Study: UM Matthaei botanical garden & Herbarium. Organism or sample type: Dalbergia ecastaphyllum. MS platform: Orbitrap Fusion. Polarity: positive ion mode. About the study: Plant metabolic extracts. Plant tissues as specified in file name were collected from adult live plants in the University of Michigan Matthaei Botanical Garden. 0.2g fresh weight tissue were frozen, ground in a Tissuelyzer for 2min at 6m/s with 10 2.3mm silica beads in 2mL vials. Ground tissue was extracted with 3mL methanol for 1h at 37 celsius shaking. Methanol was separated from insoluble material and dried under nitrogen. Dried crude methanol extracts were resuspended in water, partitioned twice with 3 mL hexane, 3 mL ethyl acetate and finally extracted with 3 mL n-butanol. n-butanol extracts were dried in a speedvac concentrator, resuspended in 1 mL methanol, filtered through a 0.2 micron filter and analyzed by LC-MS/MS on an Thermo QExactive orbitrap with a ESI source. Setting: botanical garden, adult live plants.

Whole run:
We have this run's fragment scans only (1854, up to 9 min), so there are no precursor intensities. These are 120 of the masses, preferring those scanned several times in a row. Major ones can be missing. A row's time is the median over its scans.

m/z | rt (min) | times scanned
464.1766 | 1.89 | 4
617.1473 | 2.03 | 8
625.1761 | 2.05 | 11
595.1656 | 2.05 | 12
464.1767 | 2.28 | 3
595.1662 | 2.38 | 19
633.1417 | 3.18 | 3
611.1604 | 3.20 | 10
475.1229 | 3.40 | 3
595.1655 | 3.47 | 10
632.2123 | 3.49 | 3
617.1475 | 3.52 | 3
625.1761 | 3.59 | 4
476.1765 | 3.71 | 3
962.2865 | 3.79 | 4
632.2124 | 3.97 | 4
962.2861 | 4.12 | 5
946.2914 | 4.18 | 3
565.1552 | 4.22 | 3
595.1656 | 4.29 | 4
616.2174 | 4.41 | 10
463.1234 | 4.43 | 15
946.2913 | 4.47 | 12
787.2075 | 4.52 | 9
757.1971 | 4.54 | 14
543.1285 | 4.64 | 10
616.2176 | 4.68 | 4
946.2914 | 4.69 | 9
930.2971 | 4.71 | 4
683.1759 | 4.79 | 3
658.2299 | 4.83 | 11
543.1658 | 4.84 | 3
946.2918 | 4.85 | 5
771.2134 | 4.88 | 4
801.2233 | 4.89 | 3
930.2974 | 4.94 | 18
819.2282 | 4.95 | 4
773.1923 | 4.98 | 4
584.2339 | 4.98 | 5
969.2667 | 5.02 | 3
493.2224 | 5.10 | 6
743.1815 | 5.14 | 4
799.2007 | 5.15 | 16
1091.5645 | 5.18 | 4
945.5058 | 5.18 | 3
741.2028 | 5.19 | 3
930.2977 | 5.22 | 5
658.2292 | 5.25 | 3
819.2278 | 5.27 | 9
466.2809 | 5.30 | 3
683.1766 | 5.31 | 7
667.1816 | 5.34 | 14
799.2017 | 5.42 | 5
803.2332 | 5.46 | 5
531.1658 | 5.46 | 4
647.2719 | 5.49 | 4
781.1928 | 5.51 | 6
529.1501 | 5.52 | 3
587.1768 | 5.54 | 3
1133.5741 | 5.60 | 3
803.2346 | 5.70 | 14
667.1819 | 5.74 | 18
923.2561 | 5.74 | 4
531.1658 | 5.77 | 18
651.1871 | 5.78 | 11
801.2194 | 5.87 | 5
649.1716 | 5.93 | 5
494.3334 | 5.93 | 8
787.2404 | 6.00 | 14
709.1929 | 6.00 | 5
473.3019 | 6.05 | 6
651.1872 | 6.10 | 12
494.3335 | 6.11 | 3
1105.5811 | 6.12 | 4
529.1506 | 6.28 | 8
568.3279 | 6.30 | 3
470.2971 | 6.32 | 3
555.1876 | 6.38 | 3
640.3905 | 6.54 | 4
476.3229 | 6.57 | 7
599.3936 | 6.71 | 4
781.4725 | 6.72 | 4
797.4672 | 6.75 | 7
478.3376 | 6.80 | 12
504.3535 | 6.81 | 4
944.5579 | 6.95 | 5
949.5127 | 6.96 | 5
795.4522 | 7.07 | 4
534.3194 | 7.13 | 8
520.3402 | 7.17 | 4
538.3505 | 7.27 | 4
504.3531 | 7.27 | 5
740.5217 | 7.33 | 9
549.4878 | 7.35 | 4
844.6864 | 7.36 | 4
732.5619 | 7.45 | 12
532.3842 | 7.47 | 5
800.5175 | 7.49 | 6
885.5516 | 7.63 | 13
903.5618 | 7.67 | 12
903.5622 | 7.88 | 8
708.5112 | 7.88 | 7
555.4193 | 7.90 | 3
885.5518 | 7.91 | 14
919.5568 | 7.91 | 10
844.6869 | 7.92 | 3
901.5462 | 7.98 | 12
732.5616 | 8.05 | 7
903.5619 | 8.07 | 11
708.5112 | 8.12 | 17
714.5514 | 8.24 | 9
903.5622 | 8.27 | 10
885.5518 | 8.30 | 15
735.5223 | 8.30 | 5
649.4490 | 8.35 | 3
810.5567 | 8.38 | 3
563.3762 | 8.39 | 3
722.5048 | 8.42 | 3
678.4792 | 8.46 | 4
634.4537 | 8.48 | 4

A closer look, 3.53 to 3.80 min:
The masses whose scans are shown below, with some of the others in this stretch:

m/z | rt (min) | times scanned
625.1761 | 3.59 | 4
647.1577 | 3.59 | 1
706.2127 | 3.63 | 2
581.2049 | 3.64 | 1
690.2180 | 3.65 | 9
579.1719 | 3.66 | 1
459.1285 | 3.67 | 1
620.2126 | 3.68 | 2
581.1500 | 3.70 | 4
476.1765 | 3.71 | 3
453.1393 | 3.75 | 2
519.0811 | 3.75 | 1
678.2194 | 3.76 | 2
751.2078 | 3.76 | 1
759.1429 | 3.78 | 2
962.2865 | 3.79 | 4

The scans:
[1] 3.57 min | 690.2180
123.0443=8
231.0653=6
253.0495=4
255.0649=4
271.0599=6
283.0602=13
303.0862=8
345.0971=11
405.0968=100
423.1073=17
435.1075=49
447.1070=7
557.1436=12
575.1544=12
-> Formula candidates: C36H36NO13+, score 0.63. Assuming C36H36NO13+: assigned ions: 575.1544 C31H27O11+, 557.1436 C31H25O10+, 447.1070 C25H19O8+, 435.1075 C24H19O8+, 423.1073 C23H19O8+, 405.0968 C23H17O7+, 345.0971 C18H17O7+, 303.0862 C16H15O6+, 283.0602 C16H11O5+, 271.0599 C15H11O5+, 255.0649 C15H11O4+, 253.0495 C15H9O4+, 231.0653 C13H11O4+, 123.0443 C7H7O2+.

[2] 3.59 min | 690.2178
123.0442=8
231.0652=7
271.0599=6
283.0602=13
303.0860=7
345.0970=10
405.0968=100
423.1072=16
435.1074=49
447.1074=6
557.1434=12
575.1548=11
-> Formula candidates: C36H36NO13+, score 0.63. Assuming C36H36NO13+: assigned ions: 575.1548 C31H27O11+, 557.1434 C31H25O10+, 447.1074 C25H19O8+, 435.1074 C24H19O8+, 423.1072 C23H19O8+, 405.0968 C23H17O7+, 345.0970 C18H17O7+, 303.0860 C16H15O6+, 283.0602 C16H11O5+, 271.0599 C15H11O5+, 231.0652 C13H11O4+, 123.0442 C7H7O2+.

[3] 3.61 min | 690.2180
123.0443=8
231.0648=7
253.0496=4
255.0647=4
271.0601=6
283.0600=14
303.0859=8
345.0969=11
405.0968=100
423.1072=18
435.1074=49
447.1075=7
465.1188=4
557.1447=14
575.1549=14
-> Formula candidates: C36H36NO13+, score 0.64. Assuming C36H36NO13+: fragments: 575.1549 C31H27O11+, 557.1447 C31H25O10+, 465.1188 C25H21O9+, 447.1075 C25H19O8+, 435.1074 C24H19O8+, 423.1072 C23H19O8+, 405.0968 C23H17O7+, 345.0969 C18H17O7+, 303.0859 C16H15O6+, 283.0600 C16H11O5+, 271.0601 C15H11O5+, 255.0647 C15H11O4+, 253.0496 C15H9O4+, 231.0648 C13H11O4+, 123.0443 C7H7O2+.

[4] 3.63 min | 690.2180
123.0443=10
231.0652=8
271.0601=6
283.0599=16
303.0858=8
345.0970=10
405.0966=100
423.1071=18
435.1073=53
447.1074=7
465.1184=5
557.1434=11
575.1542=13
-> Formula candidates: C36H36NO13+, score 0.64. Assuming C36H36NO13+: assigned product ions: 575.1542 C31H27O11+, 557.1434 C31H25O10+, 465.1184 C25H21O9+, 447.1074 C25H19O8+, 435.1073 C24H19O8+, 423.1071 C23H19O8+, 405.0966 C23H17O7+, 345.0970 C18H17O7+, 303.0858 C16H15O6+, 283.0599 C16H11O5+, 271.0601 C15H11O5+, 231.0652 C13H11O4+, 123.0443 C7H7O2+.

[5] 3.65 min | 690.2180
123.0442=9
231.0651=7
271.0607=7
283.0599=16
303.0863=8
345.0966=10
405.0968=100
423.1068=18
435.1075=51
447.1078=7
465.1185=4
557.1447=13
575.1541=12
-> Formula candidates: C36H36NO13+, score 0.59. Assuming C36H36NO13+: assigned product ions: 575.1541 C31H27O11+, 557.1447 C31H25O10+, 465.1185 C25H21O9+, 447.1078 C25H19O8+, 435.1075 C24H19O8+, 423.1068 C23H19O8+, 405.0968 C23H17O7+, 345.0966 C18H17O7+, 303.0863 C16H15O6+, 283.0599 C16H11O5+, 271.0607 C15H11O5+, 231.0651 C13H11O4+, 123.0442 C7H7O2+.

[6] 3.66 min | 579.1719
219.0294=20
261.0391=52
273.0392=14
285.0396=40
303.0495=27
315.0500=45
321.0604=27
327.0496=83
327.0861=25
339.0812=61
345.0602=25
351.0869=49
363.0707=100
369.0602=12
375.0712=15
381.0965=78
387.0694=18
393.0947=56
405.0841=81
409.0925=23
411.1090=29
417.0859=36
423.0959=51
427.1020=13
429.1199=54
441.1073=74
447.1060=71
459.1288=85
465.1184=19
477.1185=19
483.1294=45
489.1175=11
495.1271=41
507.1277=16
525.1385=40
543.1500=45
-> Tentative composition C27H31O14+. Confidence 0.63.
Annotated peaks: 219.0294 C11H7O5+; 261.0391 C13H9O6+; 273.0392 C14H9O6+; 285.0396 C15H9O6+; 303.0495 C15H11O7+; 315.0500 C16H11O7+; 321.0604 C15H13O8+; 327.0496 C17H11O7+; 327.0861 C18H15O6+; 345.0602 C17H13O8+; 351.0869 C20H15O6+; 363.0707 C17H15O9+; 369.0602 C19H13O8+; 375.0712 C18H15O9+; 381.0965 C21H17O7+; 427.1020 C22H19O9+; 459.1288 C23H23O10+; 465.1184 C25H21O9+; 477.1185 C26H21O9+; 483.1294 C25H23O10+; 489.1175 C27H21O9+; 507.1277 C27H23O10+; 525.1385 C27H25O11+ loss of 3 H2O; 543.1500 C27H27O12+ loss of 2 H2O

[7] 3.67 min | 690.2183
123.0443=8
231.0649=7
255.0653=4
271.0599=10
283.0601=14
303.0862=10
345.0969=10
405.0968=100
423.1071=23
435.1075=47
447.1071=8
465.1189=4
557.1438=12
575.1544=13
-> Formula candidates: C36H36NO13+, score 0.62. Assuming C36H36NO13+: fragments: 575.1544 C31H27O11+, 557.1438 C31H25O10+, 465.1189 C25H21O9+, 447.1071 C25H19O8+, 435.1075 C24H19O8+, 423.1071 C23H19O8+, 405.0968 C23H17O7+, 345.0969 C18H17O7+, 303.0862 C16H15O6+, 283.0601 C16H11O5+, 271.0599 C15H11O5+, 255.0653 C15H11O4+, 231.0649 C13H11O4+, 123.0443 C7H7O2+.

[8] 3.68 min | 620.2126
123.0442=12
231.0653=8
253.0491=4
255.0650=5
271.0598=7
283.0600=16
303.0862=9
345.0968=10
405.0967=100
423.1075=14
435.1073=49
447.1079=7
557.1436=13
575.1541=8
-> Likely formula C33H30O11 ([M+NH4]+, ion C33H34NO11+). Confidence 0.74.
Annotated peaks: 123.0442 C7H7O2+; 231.0653 C13H11O4+; 253.0491 C15H9O4+; 255.0650 C15H11O4+; 271.0598 C15H11O5+; 283.0600 C16H11O5+; 303.0862 C16H15O6+; 345.0968 C18H17O7+; 405.0967 C23H17O7+; 423.1075 C23H19O8+; 435.1073 C24H19O8+; 447.1079 C25H19O8+; 557.1436 C31H25O10+; 575.1541 C31H27O11+ loss of C2H7N

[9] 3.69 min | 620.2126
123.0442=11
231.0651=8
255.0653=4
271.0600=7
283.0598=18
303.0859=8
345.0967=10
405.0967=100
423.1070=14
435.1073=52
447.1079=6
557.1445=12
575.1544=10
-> Likely formula C33H30O11 ([M+NH4]+, ion C33H34NO11+). Confidence 0.74.
Annotated peaks: 123.0442 C7H7O2+; 231.0651 C13H11O4+; 255.0653 C15H11O4+; 271.0600 C15H11O5+; 283.0598 C16H11O5+; 303.0859 C16H15O6+; 345.0967 C18H17O7+; 405.0967 C23H17O7+; 423.1070 C23H19O8+; 435.1073 C24H19O8+; 447.1079 C25H19O8+; 557.1445 C31H25O10+; 575.1544 C31H27O11+ loss of C2H7N

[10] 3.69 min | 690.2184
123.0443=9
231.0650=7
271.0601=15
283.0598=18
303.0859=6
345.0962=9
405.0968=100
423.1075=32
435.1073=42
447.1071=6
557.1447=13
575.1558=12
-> Formula candidates: C36H36NO13+, score 0.63. Assuming C36H36NO13+: fragment formulas: 575.1558 C31H27O11+, 557.1447 C31H25O10+, 447.1071 C25H19O8+, 435.1073 C24H19O8+, 423.1075 C23H19O8+, 405.0968 C23H17O7+, 345.0962 C18H17O7+, 303.0859 C16H15O6+, 283.0598 C16H11O5+, 271.0601 C15H11O5+, 231.0650 C13H11O4+, 123.0443 C7H7O2+.

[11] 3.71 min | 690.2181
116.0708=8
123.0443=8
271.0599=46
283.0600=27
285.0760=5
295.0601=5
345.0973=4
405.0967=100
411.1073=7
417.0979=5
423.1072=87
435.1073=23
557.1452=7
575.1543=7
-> Formula candidates: C36H36NO13+, score 0.62. Assuming C36H36NO13+: assigned ions: 575.1543 C31H27O11+, 557.1452 C31H25O10+, 435.1073 C24H19O8+, 423.1072 C23H19O8+, 417.0979 C24H17O7+, 411.1073 C22H19O8+, 405.0967 C23H17O7+, 345.0973 C18H17O7+, 295.0601 C17H11O5+, 285.0760 C16H13O5+, 283.0600 C16H11O5+, 271.0599 C15H11O5+, 123.0443 C7H7O2+, 116.0708 C5H10NO2+.

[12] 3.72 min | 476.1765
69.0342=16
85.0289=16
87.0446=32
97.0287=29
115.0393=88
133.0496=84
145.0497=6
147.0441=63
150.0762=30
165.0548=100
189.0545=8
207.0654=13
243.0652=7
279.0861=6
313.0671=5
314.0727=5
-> The ion is C20H30NO12+. Confidence 1.00.
Annotated peaks: 69.0342 C4H5O+; 85.0289 C4H5O2+; 87.0446 C4H7O2+; 97.0287 C5H5O2+; 115.0393 C5H7O3+; 133.0496 C5H9O4+; 145.0497 C6H9O4+; 147.0441 C9H7O2+; 150.0762 C5H12NO4+; 165.0548 C9H9O3+; 189.0545 C11H9O3+; 207.0654 C11H11O4+; 243.0652 C14H11O4+; 279.0861 C14H15O6+; 314.0727 C9H16NO11+

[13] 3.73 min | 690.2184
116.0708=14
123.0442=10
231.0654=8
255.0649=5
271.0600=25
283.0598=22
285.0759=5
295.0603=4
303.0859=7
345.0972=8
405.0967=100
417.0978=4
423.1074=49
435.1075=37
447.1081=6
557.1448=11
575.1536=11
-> Formula candidates: C36H36NO13+, score 0.61. Assuming C36H36NO13+: assigned product ions: 575.1536 C31H27O11+, 557.1448 C31H25O10+, 447.1081 C25H19O8+, 435.1075 C24H19O8+, 423.1074 C23H19O8+, 417.0978 C24H17O7+, 405.0967 C23H17O7+, 345.0972 C18H17O7+, 303.0859 C16H15O6+, 295.0603 C17H11O5+, 285.0759 C16H13O5+, 283.0598 C16H11O5+, 271.0600 C15H11O5+, 255.0649 C15H11O4+, 231.0654 C13H11O4+, 123.0442 C7H7O2+, 116.0708 C5H10NO2+.

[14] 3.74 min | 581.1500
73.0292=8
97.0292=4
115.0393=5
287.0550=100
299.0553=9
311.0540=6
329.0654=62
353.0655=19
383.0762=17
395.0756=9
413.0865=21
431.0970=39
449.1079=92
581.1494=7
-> The ion is C26H29O15+. Confidence 1.00. Likely class: Flavonoids.
Annotated peaks: 73.0292 C3H5O2+; 97.0292 C5H5O2+; 115.0393 C5H7O3+; 287.0550 C15H11O6+; 299.0553 C16H11O6+; 329.0654 C17H13O7+; 353.0655 C19H13O7+; 383.0762 C20H15O8+; 413.0865 C21H17O9+; 431.0970 C21H19O10+; 449.1079 C21H21O11+; 581.1494 C26H29O15+ (precursor)

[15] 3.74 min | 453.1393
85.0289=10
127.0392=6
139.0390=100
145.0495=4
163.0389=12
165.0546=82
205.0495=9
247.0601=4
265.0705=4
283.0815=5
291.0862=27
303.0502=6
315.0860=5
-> Tentatively Catechin 7-O-glucopyranoside, OCC1OC(Oc2cc(O)c3c(c2)OC(c2ccc(O)c(O)c2)C(O)C3)C(O)C(O)C1O or a related isomer (C21H24O11, [M+H]+). Confidence 0.53. Likely class: Flavonoids.
Annotated peaks: 85.0289 C4H5O2+; 127.0392 C6H7O3+; 139.0390 C7H7O3+; 145.0495 C6H9O4+; 163.0389 C9H7O3+; 165.0546 C9H9O3+; 205.0495 C11H9O4+; 247.0601 C13H11O5+; 265.0705 C13H13O6+; 283.0815 C13H15O7+; 291.0862 C15H15O6+; 303.0502 C15H11O7+; 315.0860 C17H15O6+
Ranked candidates for C21H24O11 [M+H]+: Catechin 7-O-glucopyranoside, OCC1OC(Oc2cc(O)c3c(c2)OC(c2ccc(O)c(O)c2)C(O)C3)C(O)C(O)C1O: 0.27; Catechin-5-O-glucoside, OCC1OC(Oc2cc(O)cc3c2CC(O)C(c2ccc(O)c(O)c2)O3)C(O)C(O)C1O: 0.12; Catechin 3'-glucoside, OCC1OC(Oc2cc(C3Oc4cc(O)cc(O)c4CC3O)ccc2O)C(O)C(O)C1O: 0.03; other: 0.58

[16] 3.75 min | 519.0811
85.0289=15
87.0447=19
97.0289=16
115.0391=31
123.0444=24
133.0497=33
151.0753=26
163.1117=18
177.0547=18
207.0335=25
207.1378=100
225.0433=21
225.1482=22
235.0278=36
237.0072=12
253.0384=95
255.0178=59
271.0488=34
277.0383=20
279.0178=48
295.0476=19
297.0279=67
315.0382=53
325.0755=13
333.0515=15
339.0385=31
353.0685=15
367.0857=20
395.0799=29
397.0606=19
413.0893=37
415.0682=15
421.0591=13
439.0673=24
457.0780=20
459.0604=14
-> Neutral losses: C2H4O2 to 459.0604. Fragments with one fitting formula: 163.1117 C11H15O+, 151.0753 C9H11O2+, 133.0497 C5H9O4+, 123.0444 C7H7O2+, 115.0391 C5H7O3+, 97.0289 C5H5O2+, 85.0289 C4H5O2+.

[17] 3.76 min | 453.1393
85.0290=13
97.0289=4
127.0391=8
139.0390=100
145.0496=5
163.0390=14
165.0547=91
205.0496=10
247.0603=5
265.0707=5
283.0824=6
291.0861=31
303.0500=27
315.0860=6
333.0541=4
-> Tentatively Catechin 7-O-glucopyranoside, OCC1OC(Oc2cc(O)c3c(c2)OC(c2ccc(O)c(O)c2)C(O)C3)C(O)C(O)C1O or a related isomer (C21H24O11, [M+H]+). Confidence 0.53. Likely class: Flavonoids.
Annotated peaks: 85.0290 C4H5O2+; 97.0289 C5H5O2+; 127.0391 C6H7O3+; 139.0390 C7H7O3+; 145.0496 C6H9O4+; 163.0390 C9H7O3+; 165.0547 C9H9O3+; 205.0496 C11H9O4+; 247.0603 C13H11O5+; 265.0707 C13H13O6+; 291.0861 C15H15O6+; 303.0500 C15H11O7+; 315.0860 C17H15O6+
Ranked candidates for C21H24O11 [M+H]+: Catechin 7-O-glucopyranoside, OCC1OC(Oc2cc(O)c3c(c2)OC(c2ccc(O)c(O)c2)C(O)C3)C(O)C(O)C1O: 0.27; Catechin-5-O-glucoside, OCC1OC(Oc2cc(O)cc3c2CC(O)C(c2ccc(O)c(O)c2)O3)C(O)C(O)C1O: 0.12; Catechin 3'-glucoside, OCC1OC(Oc2cc(C3Oc4cc(O)cc(O)c4CC3O)ccc2O)C(O)C(O)C1O: 0.03; other: 0.58

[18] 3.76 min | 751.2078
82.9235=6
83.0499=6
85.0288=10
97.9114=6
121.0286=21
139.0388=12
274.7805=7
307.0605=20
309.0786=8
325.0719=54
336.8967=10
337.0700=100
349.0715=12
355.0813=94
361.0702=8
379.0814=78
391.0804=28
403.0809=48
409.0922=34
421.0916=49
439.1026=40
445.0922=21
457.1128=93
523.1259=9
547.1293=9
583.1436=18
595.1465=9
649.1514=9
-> Likely formula C34H38O19 ([M+H]+, ion C34H39O19+). Confidence 0.82. Likely class: Flavonoids.
Annotated peaks: 83.0499 C5H7O+; 85.0288 C4H5O2+; 121.0286 C7H5O2+; 139.0388 C7H7O3+; 307.0605 C18H11O5+; 337.0700 C19H13O6+; 349.0715 C20H13O6+; 355.0813 C19H15O7+; 361.0702 C21H13O6+; 379.0814 C21H15O7+; 391.0804 C22H15O7+; 403.0809 C23H15O7+; 409.0922 C22H17O8+; 421.0916 C23H17O8+; 439.1026 C23H19O9+; 457.1128 C23H21O10+; 547.1293 C22H27O16+; 583.1436 C29H27O13+

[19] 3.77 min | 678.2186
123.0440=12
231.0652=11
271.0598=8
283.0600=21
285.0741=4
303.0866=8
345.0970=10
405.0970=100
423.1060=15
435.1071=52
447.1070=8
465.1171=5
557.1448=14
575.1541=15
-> Fragments with one fitting formula: 123.0440 C7H7O2+. Formula candidates: C27H40N3O15S+, score 0.09.

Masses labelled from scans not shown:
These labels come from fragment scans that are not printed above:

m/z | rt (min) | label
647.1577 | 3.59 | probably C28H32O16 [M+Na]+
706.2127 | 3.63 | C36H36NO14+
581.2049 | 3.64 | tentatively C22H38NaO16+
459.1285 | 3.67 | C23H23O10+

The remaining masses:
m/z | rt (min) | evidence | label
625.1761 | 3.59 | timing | probably [M+H]+ of the molecule that gives 647.1577 (C28H32O16)
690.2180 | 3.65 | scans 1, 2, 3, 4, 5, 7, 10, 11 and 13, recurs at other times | unknown (perhaps background, or a peak's tail)
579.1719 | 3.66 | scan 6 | tentatively C27H31O14+
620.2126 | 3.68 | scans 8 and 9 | probably C33H30O11 [M+NH4]+
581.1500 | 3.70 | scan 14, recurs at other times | C26H29O15+ (perhaps background, or a peak's tail)
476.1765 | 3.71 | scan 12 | C20H30NO12+
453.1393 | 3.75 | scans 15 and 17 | tentatively Catechin 7-O-glucopyranoside or an isomer, C21H24O11 [M+H]+
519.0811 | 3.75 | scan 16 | unknown
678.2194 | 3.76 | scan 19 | unknown
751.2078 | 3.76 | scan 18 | probably C34H38O19 [M+H]+
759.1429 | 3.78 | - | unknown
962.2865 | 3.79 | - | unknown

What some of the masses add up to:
- At 3.59 min, 2 masses probably come from one molecule, C28H32O16: 647.1577 [M+Na]+ and 625.1761 [M+H]+.